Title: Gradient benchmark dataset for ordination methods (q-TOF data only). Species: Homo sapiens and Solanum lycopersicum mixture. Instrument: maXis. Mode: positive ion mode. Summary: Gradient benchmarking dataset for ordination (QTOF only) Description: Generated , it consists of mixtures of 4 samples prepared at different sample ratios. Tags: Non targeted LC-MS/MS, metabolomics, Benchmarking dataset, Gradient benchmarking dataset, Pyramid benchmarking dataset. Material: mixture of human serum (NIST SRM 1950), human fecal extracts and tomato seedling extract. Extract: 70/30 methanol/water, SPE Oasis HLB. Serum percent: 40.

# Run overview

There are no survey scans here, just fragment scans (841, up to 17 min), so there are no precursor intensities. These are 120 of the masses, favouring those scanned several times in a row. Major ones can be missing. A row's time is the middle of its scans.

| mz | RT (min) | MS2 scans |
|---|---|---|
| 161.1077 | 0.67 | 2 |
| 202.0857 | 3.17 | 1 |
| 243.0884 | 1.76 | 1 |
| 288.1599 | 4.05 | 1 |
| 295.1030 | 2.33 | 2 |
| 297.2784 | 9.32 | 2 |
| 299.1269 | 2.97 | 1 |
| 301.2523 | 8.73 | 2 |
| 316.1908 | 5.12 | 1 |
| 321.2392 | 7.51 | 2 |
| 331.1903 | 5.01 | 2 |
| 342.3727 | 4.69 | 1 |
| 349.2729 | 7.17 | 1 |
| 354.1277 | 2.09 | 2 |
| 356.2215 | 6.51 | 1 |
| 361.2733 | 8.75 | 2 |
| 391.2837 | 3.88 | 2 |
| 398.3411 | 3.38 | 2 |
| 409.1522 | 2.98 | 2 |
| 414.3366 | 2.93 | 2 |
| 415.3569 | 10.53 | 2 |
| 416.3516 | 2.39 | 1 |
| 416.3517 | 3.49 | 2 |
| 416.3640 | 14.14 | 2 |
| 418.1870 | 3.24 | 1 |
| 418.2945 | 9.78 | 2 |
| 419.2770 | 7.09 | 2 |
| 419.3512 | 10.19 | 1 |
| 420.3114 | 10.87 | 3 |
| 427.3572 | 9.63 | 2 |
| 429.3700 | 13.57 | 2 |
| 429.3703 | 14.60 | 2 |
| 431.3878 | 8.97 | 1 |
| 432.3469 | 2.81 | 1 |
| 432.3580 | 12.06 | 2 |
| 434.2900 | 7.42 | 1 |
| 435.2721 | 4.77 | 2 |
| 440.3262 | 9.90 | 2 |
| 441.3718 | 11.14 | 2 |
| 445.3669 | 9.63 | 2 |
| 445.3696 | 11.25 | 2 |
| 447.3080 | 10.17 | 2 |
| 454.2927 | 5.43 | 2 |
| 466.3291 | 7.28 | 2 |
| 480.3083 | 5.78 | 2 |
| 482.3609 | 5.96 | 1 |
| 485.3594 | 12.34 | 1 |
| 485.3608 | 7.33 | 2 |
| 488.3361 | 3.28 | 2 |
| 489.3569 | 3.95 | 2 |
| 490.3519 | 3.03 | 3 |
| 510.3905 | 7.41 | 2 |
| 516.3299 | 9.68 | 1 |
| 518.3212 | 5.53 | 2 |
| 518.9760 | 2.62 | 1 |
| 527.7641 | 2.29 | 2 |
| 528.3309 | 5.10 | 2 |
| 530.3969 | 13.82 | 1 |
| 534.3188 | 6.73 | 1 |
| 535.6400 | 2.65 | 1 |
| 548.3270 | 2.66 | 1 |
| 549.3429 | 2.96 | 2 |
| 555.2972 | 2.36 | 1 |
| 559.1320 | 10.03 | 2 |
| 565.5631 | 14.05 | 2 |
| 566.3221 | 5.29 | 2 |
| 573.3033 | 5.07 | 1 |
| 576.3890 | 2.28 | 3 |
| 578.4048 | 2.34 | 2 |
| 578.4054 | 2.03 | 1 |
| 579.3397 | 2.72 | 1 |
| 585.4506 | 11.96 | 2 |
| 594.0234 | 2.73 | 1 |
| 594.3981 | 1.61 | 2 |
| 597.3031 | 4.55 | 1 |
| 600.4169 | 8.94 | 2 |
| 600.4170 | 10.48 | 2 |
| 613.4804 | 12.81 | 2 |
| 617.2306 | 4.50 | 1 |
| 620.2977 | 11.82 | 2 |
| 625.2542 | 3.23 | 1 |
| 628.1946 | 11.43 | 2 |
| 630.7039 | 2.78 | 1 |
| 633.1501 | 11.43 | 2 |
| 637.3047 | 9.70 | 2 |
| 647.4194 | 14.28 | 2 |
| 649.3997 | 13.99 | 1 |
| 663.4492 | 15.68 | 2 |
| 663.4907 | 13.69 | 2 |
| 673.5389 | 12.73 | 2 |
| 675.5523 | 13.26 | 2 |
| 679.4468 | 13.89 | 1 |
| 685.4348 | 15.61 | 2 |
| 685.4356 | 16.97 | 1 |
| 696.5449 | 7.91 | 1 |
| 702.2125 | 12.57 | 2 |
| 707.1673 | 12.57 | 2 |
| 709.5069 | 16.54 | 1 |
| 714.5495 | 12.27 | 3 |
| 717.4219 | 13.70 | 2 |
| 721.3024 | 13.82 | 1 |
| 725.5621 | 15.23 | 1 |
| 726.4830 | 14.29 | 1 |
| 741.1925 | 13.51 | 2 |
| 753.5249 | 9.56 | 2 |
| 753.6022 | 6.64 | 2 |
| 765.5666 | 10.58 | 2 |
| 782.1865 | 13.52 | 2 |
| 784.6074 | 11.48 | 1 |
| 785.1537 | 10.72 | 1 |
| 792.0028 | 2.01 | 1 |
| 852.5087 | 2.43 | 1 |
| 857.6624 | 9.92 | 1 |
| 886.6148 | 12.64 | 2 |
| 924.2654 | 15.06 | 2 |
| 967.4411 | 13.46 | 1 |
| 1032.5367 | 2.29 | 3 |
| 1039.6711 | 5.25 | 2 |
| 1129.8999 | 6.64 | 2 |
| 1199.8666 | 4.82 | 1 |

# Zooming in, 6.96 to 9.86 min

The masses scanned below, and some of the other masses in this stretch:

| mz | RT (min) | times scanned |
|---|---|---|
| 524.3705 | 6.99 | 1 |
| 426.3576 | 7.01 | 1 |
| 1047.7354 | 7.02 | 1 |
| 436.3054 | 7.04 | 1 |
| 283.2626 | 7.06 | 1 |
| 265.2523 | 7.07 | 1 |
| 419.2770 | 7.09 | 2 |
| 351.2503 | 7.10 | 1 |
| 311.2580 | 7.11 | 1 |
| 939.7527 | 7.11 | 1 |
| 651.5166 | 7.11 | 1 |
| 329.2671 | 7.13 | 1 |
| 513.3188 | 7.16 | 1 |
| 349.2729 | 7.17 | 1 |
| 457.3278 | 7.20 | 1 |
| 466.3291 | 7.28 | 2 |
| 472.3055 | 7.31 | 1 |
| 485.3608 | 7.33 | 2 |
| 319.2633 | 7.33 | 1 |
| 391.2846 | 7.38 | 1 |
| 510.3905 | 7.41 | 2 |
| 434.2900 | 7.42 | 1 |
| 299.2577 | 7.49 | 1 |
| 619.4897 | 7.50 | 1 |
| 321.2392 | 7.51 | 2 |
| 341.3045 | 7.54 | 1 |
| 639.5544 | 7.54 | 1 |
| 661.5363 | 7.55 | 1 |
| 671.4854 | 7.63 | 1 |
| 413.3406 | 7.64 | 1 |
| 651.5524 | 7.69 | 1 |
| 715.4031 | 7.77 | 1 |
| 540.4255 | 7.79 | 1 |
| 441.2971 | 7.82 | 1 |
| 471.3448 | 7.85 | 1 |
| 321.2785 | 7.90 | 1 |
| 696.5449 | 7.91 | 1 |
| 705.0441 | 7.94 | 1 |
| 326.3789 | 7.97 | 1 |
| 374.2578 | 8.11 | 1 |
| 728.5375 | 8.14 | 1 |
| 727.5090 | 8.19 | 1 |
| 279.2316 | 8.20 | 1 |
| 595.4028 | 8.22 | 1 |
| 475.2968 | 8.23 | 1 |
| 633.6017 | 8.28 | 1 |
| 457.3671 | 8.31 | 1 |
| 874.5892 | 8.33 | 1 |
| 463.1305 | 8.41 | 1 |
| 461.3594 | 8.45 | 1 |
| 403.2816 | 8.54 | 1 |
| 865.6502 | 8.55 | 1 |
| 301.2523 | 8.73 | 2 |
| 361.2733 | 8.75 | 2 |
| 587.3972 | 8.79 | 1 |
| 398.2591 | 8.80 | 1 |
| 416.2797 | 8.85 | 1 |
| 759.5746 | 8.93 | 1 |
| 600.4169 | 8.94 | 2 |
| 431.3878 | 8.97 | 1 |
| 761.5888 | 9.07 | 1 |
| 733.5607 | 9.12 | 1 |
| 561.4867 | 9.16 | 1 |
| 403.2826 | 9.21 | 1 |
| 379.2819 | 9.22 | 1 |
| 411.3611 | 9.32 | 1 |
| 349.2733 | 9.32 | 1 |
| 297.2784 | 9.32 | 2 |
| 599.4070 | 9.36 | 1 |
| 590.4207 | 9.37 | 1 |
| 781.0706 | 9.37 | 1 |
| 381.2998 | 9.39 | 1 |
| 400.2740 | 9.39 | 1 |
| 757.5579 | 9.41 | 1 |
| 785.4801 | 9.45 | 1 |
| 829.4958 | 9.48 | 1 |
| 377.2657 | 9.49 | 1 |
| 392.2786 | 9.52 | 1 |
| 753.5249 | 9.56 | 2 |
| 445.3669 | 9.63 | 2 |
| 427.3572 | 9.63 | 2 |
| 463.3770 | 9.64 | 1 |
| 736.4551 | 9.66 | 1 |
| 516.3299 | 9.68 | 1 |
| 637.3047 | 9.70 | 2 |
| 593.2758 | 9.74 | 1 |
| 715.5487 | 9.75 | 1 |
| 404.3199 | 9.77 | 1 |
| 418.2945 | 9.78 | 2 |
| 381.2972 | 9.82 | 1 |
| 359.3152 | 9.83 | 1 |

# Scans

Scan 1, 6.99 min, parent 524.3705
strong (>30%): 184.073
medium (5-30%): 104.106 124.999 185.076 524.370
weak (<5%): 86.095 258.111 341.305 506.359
lysophosphatidylcholine; LPC 18:0; C26H54NO7P; [M+H]+. Branching and the place of the chain on the backbone are not determined.
Fragment ions:
- 124.999: C2H6O4P+
- 184.073: C5H15NO4P+
- 524.370: C26H55NO7P+ precursor

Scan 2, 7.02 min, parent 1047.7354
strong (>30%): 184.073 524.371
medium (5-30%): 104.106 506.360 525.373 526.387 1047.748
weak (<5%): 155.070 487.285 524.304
Elutes with scan 1, and the two masses fit one molecule, C26H54NO7P, as [M+H]+ there and [2M+H]+ here. The ion is then C52H109N2O14P2+.

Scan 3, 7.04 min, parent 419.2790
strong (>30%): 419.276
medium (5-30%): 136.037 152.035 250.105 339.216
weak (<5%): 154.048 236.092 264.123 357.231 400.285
Best ion formula, uncertain: C25H39O5+. This ion alone may not settle the call.

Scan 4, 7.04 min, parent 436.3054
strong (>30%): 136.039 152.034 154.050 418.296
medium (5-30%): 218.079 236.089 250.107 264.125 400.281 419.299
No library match. No confident formula.

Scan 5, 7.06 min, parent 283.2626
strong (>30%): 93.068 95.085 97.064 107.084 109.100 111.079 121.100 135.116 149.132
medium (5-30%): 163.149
Likely formula C18H34O2 ([M+H]+, ion C18H35O2+). (p = 0.87). Likely class: Fatty Acyls.
Fragment ions:
- 95.085: C7H11+
- 97.064: C6H9O+
- 109.100: C8H13+
- 111.079: C7H11O+
- 121.100: C9H13+
- 135.116: C10H15+
- 149.132: C11H17+

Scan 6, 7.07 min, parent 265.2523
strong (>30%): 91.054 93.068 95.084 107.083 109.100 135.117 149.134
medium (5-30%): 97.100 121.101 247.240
Appears at about the same time as scan 5, and the two masses fit one molecule, C18H34O2, as [M+H]+ there and [M+H-H2O]+ here. That would make the ion C18H33O+.

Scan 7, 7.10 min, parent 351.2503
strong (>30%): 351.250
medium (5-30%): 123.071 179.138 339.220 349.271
Ion formula C19H36NaO4+; adduct and structure open. This ion alone may not settle the call.

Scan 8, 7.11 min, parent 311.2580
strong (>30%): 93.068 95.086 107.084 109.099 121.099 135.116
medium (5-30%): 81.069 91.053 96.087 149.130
Best ion formula, uncertain: C19H35O3+. Possibly formed in the source. (p = 0.81).
Fragment ions:
- 81.069: C6H9+
- 91.053: C7H7+
- 95.086: C7H11+
- 107.084: C8H11+
- 135.116: C10H15+

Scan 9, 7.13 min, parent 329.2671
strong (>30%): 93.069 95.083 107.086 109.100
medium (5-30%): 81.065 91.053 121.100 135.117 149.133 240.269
Best ion formula, uncertain: C19H37O4+. This ion alone may not settle the call. Much of the strong signal is not assigned to this ion.

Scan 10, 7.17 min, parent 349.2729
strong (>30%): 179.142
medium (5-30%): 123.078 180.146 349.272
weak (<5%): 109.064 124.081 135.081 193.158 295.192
[M+H]+ of C22H36O3; a weak lead is 12,15-Epoxy-13,14-dimethyleicosa-10,12,14-trienoic acid, CCCCCc1oc(C=CCCCCCCCCC(=O)O)c(C)c1C or something close to it. (p = 0.51).
Fragment ions:
- 109.064: C7H9O+
- 179.142: C12H19O+
- 349.272: C22H37O3+ precursor
Chance of each structure for C22H36O3 [M+H]+:
- 12,15-Epoxy-13,14-dimethyleicosa-10,12,14-trienoic acid, CCCCCc1oc(C=CCCCCCCCCC(=O)O)c(C)c1C: 0.31
- 10-(4-octylfuran-3-yl)dec-8-enoic acid, CCCCCCCCc1cocc1CC=CCCCCCCC(=O)O: 0.04
- not listed: 0.65

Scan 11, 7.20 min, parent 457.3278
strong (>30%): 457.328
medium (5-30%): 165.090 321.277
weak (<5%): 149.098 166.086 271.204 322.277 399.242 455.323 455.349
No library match. No confident formula. Fragments with one fitting formula: 166.086 C9H12NO2+.

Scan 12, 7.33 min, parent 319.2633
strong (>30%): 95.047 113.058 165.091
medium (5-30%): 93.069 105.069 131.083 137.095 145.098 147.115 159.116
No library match. No confident formula. Fragments with one fitting formula: 159.116 C12H15+, 105.069 C8H9+.

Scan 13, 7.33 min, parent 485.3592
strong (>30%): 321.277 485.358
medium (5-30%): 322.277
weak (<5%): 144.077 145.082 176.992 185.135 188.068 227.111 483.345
Best ion formula, uncertain: C31H49O4+. A better scan would help confirm this. (p = 0.84).
Fragment ions:
- 321.277: C21H37O2+
- 485.358: C31H49O4+ precursor

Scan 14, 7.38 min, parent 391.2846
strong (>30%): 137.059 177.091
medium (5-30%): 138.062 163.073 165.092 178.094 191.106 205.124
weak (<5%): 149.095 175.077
Likely formula C24H38O4 ([M+H]+, ion C24H39O4+). (p = 0.81).
Fragment ions:
- 137.059: C8H9O2+
- 149.095: C10H13O+
- 177.091: C11H13O2+
- 191.106: C12H15O2+

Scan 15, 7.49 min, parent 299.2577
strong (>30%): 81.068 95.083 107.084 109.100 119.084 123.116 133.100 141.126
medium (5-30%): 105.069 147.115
Best ion formula, uncertain: C18H35O3+. This ion alone may not settle the call. (p = 0.80).
Fragment ions:
- 105.069: C8H9+
- 109.100: C8H13+
- 123.116: C9H15+
- 133.100: C10H13+
- 141.126: C9H17O+
- 147.115: C11H15+

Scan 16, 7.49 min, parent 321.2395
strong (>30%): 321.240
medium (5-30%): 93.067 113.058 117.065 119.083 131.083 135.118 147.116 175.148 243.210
Best ion formula, uncertain: C18H34NaO3+.

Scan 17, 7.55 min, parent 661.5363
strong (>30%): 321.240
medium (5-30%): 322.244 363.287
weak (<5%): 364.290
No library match. Tentative formulas, best first: C36H73N2O8+ 0.37.

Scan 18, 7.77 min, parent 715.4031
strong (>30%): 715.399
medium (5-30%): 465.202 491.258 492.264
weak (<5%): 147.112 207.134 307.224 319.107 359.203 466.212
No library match. No confident formula. Fragments with one fitting formula: 147.112 C6H15N2O2+.

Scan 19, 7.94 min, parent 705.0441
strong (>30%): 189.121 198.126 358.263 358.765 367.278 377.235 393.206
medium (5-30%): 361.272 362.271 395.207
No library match. No confident formula.

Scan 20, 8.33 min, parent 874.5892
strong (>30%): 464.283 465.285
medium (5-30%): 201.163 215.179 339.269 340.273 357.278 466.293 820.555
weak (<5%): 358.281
Likely formula C50H83NO9S ([M+H]+, ion C50H84NO9S+). (p = 0.86). Likely class: Steroids and steroid derivatives.
Fragment ions:
- 201.163: C15H21+
- 215.179: C16H23+
- 339.269: C21H39OS+
- 357.278: C24H37O2+
- 466.293: C29H40NO4+
- 820.555: C50H78NO6S+ (3 H2O lost)
Chance of each structure for C50H83NO9S [M+H]+:
- CC(CCC(=O)OC1CCC2(C)C(CCC3C2CC(O)C2(C)C(C(C)CCC(=O)NCCS(=O)(=O)O)CCC32)C1)C1CCC2C3C(O)CC4CC(O)CCC4(C)C3CCC12C: 0.21
- CC(CCC(=O)OC1CCC2(C)C(C1)CC(O)C1C2CCC2(C)C(C(C)CCC(=O)NCCS(=O)(=O)O)CCC12)C1CCC2C3C(O)CC4CC(O)CCC4(C)C3CCC12C: 0.15
- CC(CCC(=O)OC1CCC2(C)C(CCC3C2CC(O)C2(C)C(C(C)CCC(=O)NCCS(=O)(=O)O)CCC32)C1)C1CCC2C3CCC4CC(O)CCC4(C)C3CC(O)C12C (in silico): 0.04
- CC(CCC(=O)OC1CC2CC(O)CCC2(C)C2CCC3(C)C(C(C)CCC(=O)NCCS(=O)(=O)O)CCC3C12)C1CCC2C3C(O)CC4CC(O)CCC4(C)C3CCC12C: 0.03
- not listed: 0.57

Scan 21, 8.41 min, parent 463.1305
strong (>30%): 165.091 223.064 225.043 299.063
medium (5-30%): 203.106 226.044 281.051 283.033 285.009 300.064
Likely siloxane background ion. (p = 0.92)

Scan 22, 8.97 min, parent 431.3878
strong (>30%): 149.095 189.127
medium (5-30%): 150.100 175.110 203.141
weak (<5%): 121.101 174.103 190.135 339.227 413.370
[M+H]+ of C29H50O2; a weak lead is alpha-Tocopherol, Cc1c(C)c2c(c(C)c1O)CCC(C)(CCCC(C)CCCC(C)CCCC(C)C)O2 or something close to it. (p = 0.58). Likely class: Prenol lipids.
Fragment ions:
- 149.095: C10H13O+
- 175.110: C12H15O+
- 189.127: C13H17O+
- 203.141: C14H19O+
Chance of each structure for C29H50O2 [M+H]+:
- alpha-Tocopherol, Cc1c(C)c2c(c(C)c1O)CCC(C)(CCCC(C)CCCC(C)CCCC(C)C)O2: 0.06
- Cc1cc(C)c2c(c1C)OC(C)(CCCC(C)CCCC(C)CCCC(C)C)C(O)C2: 0.06
- Cc1cc(C)c2c(c1C)OC(C)(CCCC(C)CCCC(C)CCCC(C)CO)CC2 (in silico): 0.06
- Cc1c(C)c2c(c(C)c1O)CC(C)(CCCC(C)CCCC(C)CCCC(C)C)OC2: 0.04
- not listed: 0.78

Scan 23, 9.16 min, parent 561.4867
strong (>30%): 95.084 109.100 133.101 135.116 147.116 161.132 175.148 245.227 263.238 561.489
Ion formula C36H65O4+; adduct and structure open. (p = 1.00). Likely class: Fatty Acyls.
Fragment ions:
- 95.084: C7H11+
- 133.101: C10H13+
- 135.116: C10H15+
- 147.116: C11H15+
- 161.132: C12H17+
- 175.148: C13H19+
- 561.489: C36H65O4+ precursor

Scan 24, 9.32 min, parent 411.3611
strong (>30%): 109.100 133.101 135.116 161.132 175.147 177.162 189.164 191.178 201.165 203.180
Likely formula C29H46O ([M+H]+, ion C29H47O+). (p = 0.83). Likely class: Prenol lipids.
Fragment ions:
- 109.100: C8H13+
- 133.101: C10H13+
- 135.116: C10H15+
- 161.132: C12H17+
- 175.147: C13H19+
- 189.164: C14H21+
- 191.178: C14H23+
Chance of each structure for C29H46O [M+H]+:
- CC1(C)CCC2CCC3(C)C(=CCC4C5(C)CCC(=O)C(C)(C)C5CCC43C)C2C1: 0.15
- CC1CCC2(C)CCC3(C)C(=CCC4C5(C)CCC(=O)C(C)C5CCC43C)C2C1C: 0.03
- not listed: 0.82

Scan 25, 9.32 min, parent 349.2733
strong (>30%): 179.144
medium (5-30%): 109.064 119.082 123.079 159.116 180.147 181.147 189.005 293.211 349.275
Best ion formula, uncertain: C22H37O3+. A better scan would help confirm this.

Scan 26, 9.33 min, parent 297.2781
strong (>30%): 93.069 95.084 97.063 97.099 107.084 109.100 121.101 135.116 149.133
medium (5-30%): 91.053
Ion formula C19H37O2+; adduct and structure open. (p = 1.00). Likely class: Fatty Acyls.
Fragment ions:
- 91.053: C7H7+
- 93.069: C7H9+
- 109.100: C8H13+
- 121.101: C9H13+
- 135.116: C10H15+
- 149.133: C11H17+

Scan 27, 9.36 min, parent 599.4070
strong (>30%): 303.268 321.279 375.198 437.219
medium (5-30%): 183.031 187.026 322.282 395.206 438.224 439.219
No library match. No confident formula.

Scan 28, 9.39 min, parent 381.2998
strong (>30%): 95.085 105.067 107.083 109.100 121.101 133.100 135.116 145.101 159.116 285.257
Likely formula C23H40O4 ([M+H]+, ion C23H41O4+). (p = 0.70).
Fragment ions:
- 95.085: C7H11+
- 121.101: C9H13+
- 133.100: C10H13+
- 135.116: C10H15+
- 145.101: C11H13+
- 159.116: C12H15+
- 285.257: C21H33+

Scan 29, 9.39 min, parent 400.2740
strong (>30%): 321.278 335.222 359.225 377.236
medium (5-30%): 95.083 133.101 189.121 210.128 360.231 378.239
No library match. No confident formula. Fragments with one fitting formula: 133.101 C10H13+.

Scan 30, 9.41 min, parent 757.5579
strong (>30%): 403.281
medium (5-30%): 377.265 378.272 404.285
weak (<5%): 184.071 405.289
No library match. Tentative formulas, best first: C41H77N2O10+ 0.13.

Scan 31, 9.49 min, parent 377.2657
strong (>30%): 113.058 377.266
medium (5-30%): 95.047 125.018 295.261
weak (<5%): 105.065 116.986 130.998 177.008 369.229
Best ion formula, uncertain: C21H38NaO4+. A better scan would help confirm this. (p = 0.70).
Fragment ions:
- 95.047: C4H8NaO+
- 113.058: C4H10NaO2+
- 295.261: C19H35O2+ (C2H3NaO2 lost)
- 377.266: C21H38NaO4+ precursor

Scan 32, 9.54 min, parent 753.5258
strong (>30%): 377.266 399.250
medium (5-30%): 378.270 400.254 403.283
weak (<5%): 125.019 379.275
The ion at 377.266 would be the monomer if this is a proton-bound dimer. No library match. Tentative formulas, best first: C41H73N2O10+ 0.31.

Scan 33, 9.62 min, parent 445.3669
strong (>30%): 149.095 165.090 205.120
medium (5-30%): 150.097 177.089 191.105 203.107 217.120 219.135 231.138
Ion formula C29H49O3+; adduct and structure open. (p = 0.98). Likely class: Prenol lipids. A better scan would help confirm this.
Fragment ions:
- 149.095: C10H13O+
- 165.090: C10H13O2+
- 231.138: C15H19O2+

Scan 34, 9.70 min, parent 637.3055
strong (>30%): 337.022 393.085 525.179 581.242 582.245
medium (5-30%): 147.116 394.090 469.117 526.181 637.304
Best ion formula, uncertain: C33H51O8P2+. (p = 0.58).
Fragment ions:
- 147.116: C11H15+
- 337.022: C11H15O8P2+
- 393.085: C15H23O8P2+
- 469.117: C21H27O8P2+
- 525.179: C25H35O8P2+
- 581.242: C29H43O8P2+ (C4H8 lost)
- 637.304: C33H51O8P2+ precursor
Chance of each structure for C33H50O8P2 [M+H]+:
- CC(C)(C)c1ccc(OP2(=O)OCC3(CO2)COP(=O)(Oc2ccc(C(C)(C)C)cc2C(C)(C)C)OC3)c(C(C)(C)C)c1: 0.29
- not listed: 0.71

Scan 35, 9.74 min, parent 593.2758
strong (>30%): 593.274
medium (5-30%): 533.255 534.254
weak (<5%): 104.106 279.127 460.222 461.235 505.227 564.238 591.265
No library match. No confident formula. Losses from the precursor: C2H4O2 to 533.255. Fragments with one fitting formula: 104.106 C5H14NO+.

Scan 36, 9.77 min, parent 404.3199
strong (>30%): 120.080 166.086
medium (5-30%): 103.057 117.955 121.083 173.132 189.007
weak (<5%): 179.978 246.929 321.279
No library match. Tentative formulas, best first: C22H46NO3S+ 0.22. Fragments with one fitting formula: 173.132 C13H17+, 166.086 C9H12NO2+, 120.080 C8H10N+.

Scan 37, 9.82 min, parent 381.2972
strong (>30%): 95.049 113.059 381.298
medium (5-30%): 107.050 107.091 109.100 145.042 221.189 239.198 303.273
Likely formula C21H42O4 ([M+Na]+, ion C21H42NaO4+). (p = 0.93). Likely class: Fatty Acyls. This ion alone may not settle the call.
Fragment ions:
- 95.049: C6H7O+
- 107.050: C7H7O+
- 109.100: C8H13+
- 113.059: C6H9O2+
- 239.198: C13H28NaO2+
- 381.298: C21H42NaO4+ precursor

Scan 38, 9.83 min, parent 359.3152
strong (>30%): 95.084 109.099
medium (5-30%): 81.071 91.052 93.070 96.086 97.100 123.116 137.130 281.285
Comes out with scan 37, and the two masses fit one molecule, C21H42O4, as [M+Na]+ there and [M+H]+ here. Without that clue: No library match. No confident formula. Fragments with one fitting formula: 123.116 C9H15+, 97.100 C7H13+.

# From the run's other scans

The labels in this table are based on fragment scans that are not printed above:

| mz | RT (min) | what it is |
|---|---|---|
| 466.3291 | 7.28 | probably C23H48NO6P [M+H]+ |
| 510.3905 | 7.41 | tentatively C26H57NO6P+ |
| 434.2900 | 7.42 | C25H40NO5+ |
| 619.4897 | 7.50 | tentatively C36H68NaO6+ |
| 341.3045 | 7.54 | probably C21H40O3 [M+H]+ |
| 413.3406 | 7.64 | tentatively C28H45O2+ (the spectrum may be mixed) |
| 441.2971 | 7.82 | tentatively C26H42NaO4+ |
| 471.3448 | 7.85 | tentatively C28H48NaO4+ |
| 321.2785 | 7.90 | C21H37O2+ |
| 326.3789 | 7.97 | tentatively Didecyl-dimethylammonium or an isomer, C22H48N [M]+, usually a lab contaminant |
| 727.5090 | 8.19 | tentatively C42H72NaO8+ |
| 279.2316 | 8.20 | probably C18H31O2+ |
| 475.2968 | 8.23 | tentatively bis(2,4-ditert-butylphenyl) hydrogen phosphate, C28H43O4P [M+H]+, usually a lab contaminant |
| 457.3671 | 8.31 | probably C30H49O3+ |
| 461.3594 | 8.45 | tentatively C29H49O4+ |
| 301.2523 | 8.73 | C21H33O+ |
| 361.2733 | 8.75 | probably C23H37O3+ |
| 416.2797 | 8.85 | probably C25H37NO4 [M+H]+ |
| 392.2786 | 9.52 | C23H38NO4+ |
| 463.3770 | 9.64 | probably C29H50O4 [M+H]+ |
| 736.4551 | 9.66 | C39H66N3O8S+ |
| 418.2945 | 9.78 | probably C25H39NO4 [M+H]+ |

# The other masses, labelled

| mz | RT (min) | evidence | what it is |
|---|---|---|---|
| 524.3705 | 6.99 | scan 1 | LPC 18:0, C26H54NO7P [M+H]+ |
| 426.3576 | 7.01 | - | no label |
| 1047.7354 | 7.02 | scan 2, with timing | probably [2M+H]+ of the molecule that gives 524.3705 (LPC 18:0) |
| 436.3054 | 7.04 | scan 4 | no label |
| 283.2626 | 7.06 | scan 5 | probably C18H34O2 [M+H]+ |
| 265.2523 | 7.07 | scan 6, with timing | probably [M+H-H2O]+ of the molecule that gives 283.2626 (C18H34O2) |
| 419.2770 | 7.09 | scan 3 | tentatively C25H39O5+ |
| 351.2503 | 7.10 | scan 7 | probably C19H36NaO4+ |
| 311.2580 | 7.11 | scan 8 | tentatively C19H35O3+ |
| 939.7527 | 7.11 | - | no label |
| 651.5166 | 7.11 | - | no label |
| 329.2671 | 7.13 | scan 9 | tentatively C19H37O4+ (the spectrum may be mixed) |
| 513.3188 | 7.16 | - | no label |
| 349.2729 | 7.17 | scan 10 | tentatively 12,15-Epoxy-13,14-dimethyleicosa-10,12,14-trienoic acid or an isomer, C22H36O3 [M+H]+ |
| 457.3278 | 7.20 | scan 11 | no label |
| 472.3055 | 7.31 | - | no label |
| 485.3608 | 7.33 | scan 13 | tentatively C31H49O4+ |
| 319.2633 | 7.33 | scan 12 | no label |
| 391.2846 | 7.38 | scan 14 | probably C24H38O4 [M+H]+ |
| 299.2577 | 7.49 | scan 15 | tentatively C18H35O3+ |
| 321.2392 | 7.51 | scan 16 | tentatively C18H34NaO3+ |
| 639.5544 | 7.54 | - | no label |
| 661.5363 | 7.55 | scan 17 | no label |
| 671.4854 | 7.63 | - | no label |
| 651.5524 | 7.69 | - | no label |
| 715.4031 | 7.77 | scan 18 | no label |
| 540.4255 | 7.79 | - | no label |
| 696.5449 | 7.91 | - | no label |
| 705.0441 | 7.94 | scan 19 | no label |
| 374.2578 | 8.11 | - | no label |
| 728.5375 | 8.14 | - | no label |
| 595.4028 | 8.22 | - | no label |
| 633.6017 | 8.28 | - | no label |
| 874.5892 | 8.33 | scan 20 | probably C50H83NO9S [M+H]+ |
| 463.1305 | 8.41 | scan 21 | probably a siloxane background ion |
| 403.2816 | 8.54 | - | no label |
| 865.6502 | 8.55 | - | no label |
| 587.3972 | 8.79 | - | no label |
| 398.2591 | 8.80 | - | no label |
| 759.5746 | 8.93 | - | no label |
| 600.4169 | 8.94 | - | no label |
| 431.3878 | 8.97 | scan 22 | tentatively alpha-Tocopherol or an isomer, C29H50O2 [M+H]+ |
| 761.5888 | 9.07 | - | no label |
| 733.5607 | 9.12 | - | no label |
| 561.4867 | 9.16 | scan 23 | C36H65O4+ |
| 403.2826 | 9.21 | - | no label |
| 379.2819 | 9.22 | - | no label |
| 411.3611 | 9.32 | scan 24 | probably C29H46O [M+H]+ |
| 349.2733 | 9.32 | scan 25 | tentatively C22H37O3+ |
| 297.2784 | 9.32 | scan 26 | C19H37O2+ |
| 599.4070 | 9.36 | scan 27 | no label |
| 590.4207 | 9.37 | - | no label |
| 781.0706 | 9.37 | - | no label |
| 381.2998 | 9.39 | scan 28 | probably C23H40O4 [M+H]+ |
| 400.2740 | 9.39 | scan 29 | no label |
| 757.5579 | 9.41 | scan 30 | no label |
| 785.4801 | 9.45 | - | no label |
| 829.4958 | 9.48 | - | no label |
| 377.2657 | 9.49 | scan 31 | tentatively C21H38NaO4+ |
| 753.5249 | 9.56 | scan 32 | no label |
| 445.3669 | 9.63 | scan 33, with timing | probably [M+H-H2O]+ of the molecule that gives 463.3770 (C29H50O4) |
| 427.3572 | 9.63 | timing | probably [M+H-2H2O]+ of the molecule that gives 463.3770 (C29H50O4) |
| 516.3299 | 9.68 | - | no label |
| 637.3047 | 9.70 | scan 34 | tentatively C33H51O8P2+ |
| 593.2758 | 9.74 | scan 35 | no label |
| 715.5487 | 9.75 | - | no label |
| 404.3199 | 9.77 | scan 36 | no label |
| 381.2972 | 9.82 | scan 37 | probably C21H42O4 [M+Na]+ |
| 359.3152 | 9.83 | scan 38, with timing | probably [M+H]+ of the molecule that gives 381.2972 (C21H42O4) |

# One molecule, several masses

- At 6.99 min, 2 masses probably come from one molecule, LPC 18:0 (C26H54NO7P): 524.3705 [M+H]+ and 1047.7354 [2M+H]+.
- At 7.06 min, 2 masses probably come from one molecule, C18H34O2: 283.2626 [M+H]+ and 265.2523 [M+H-H2O]+.
- At 9.64 min, 3 masses probably come from one molecule, C29H50O4: 463.3770 [M+H]+, 445.3669 [M+H-H2O]+ and 427.3572 [M+H-2H2O]+.
- At 9.82 min, 2 masses probably come from one molecule, C21H42O4: 381.2972 [M+Na]+ and 359.3152 [M+H]+.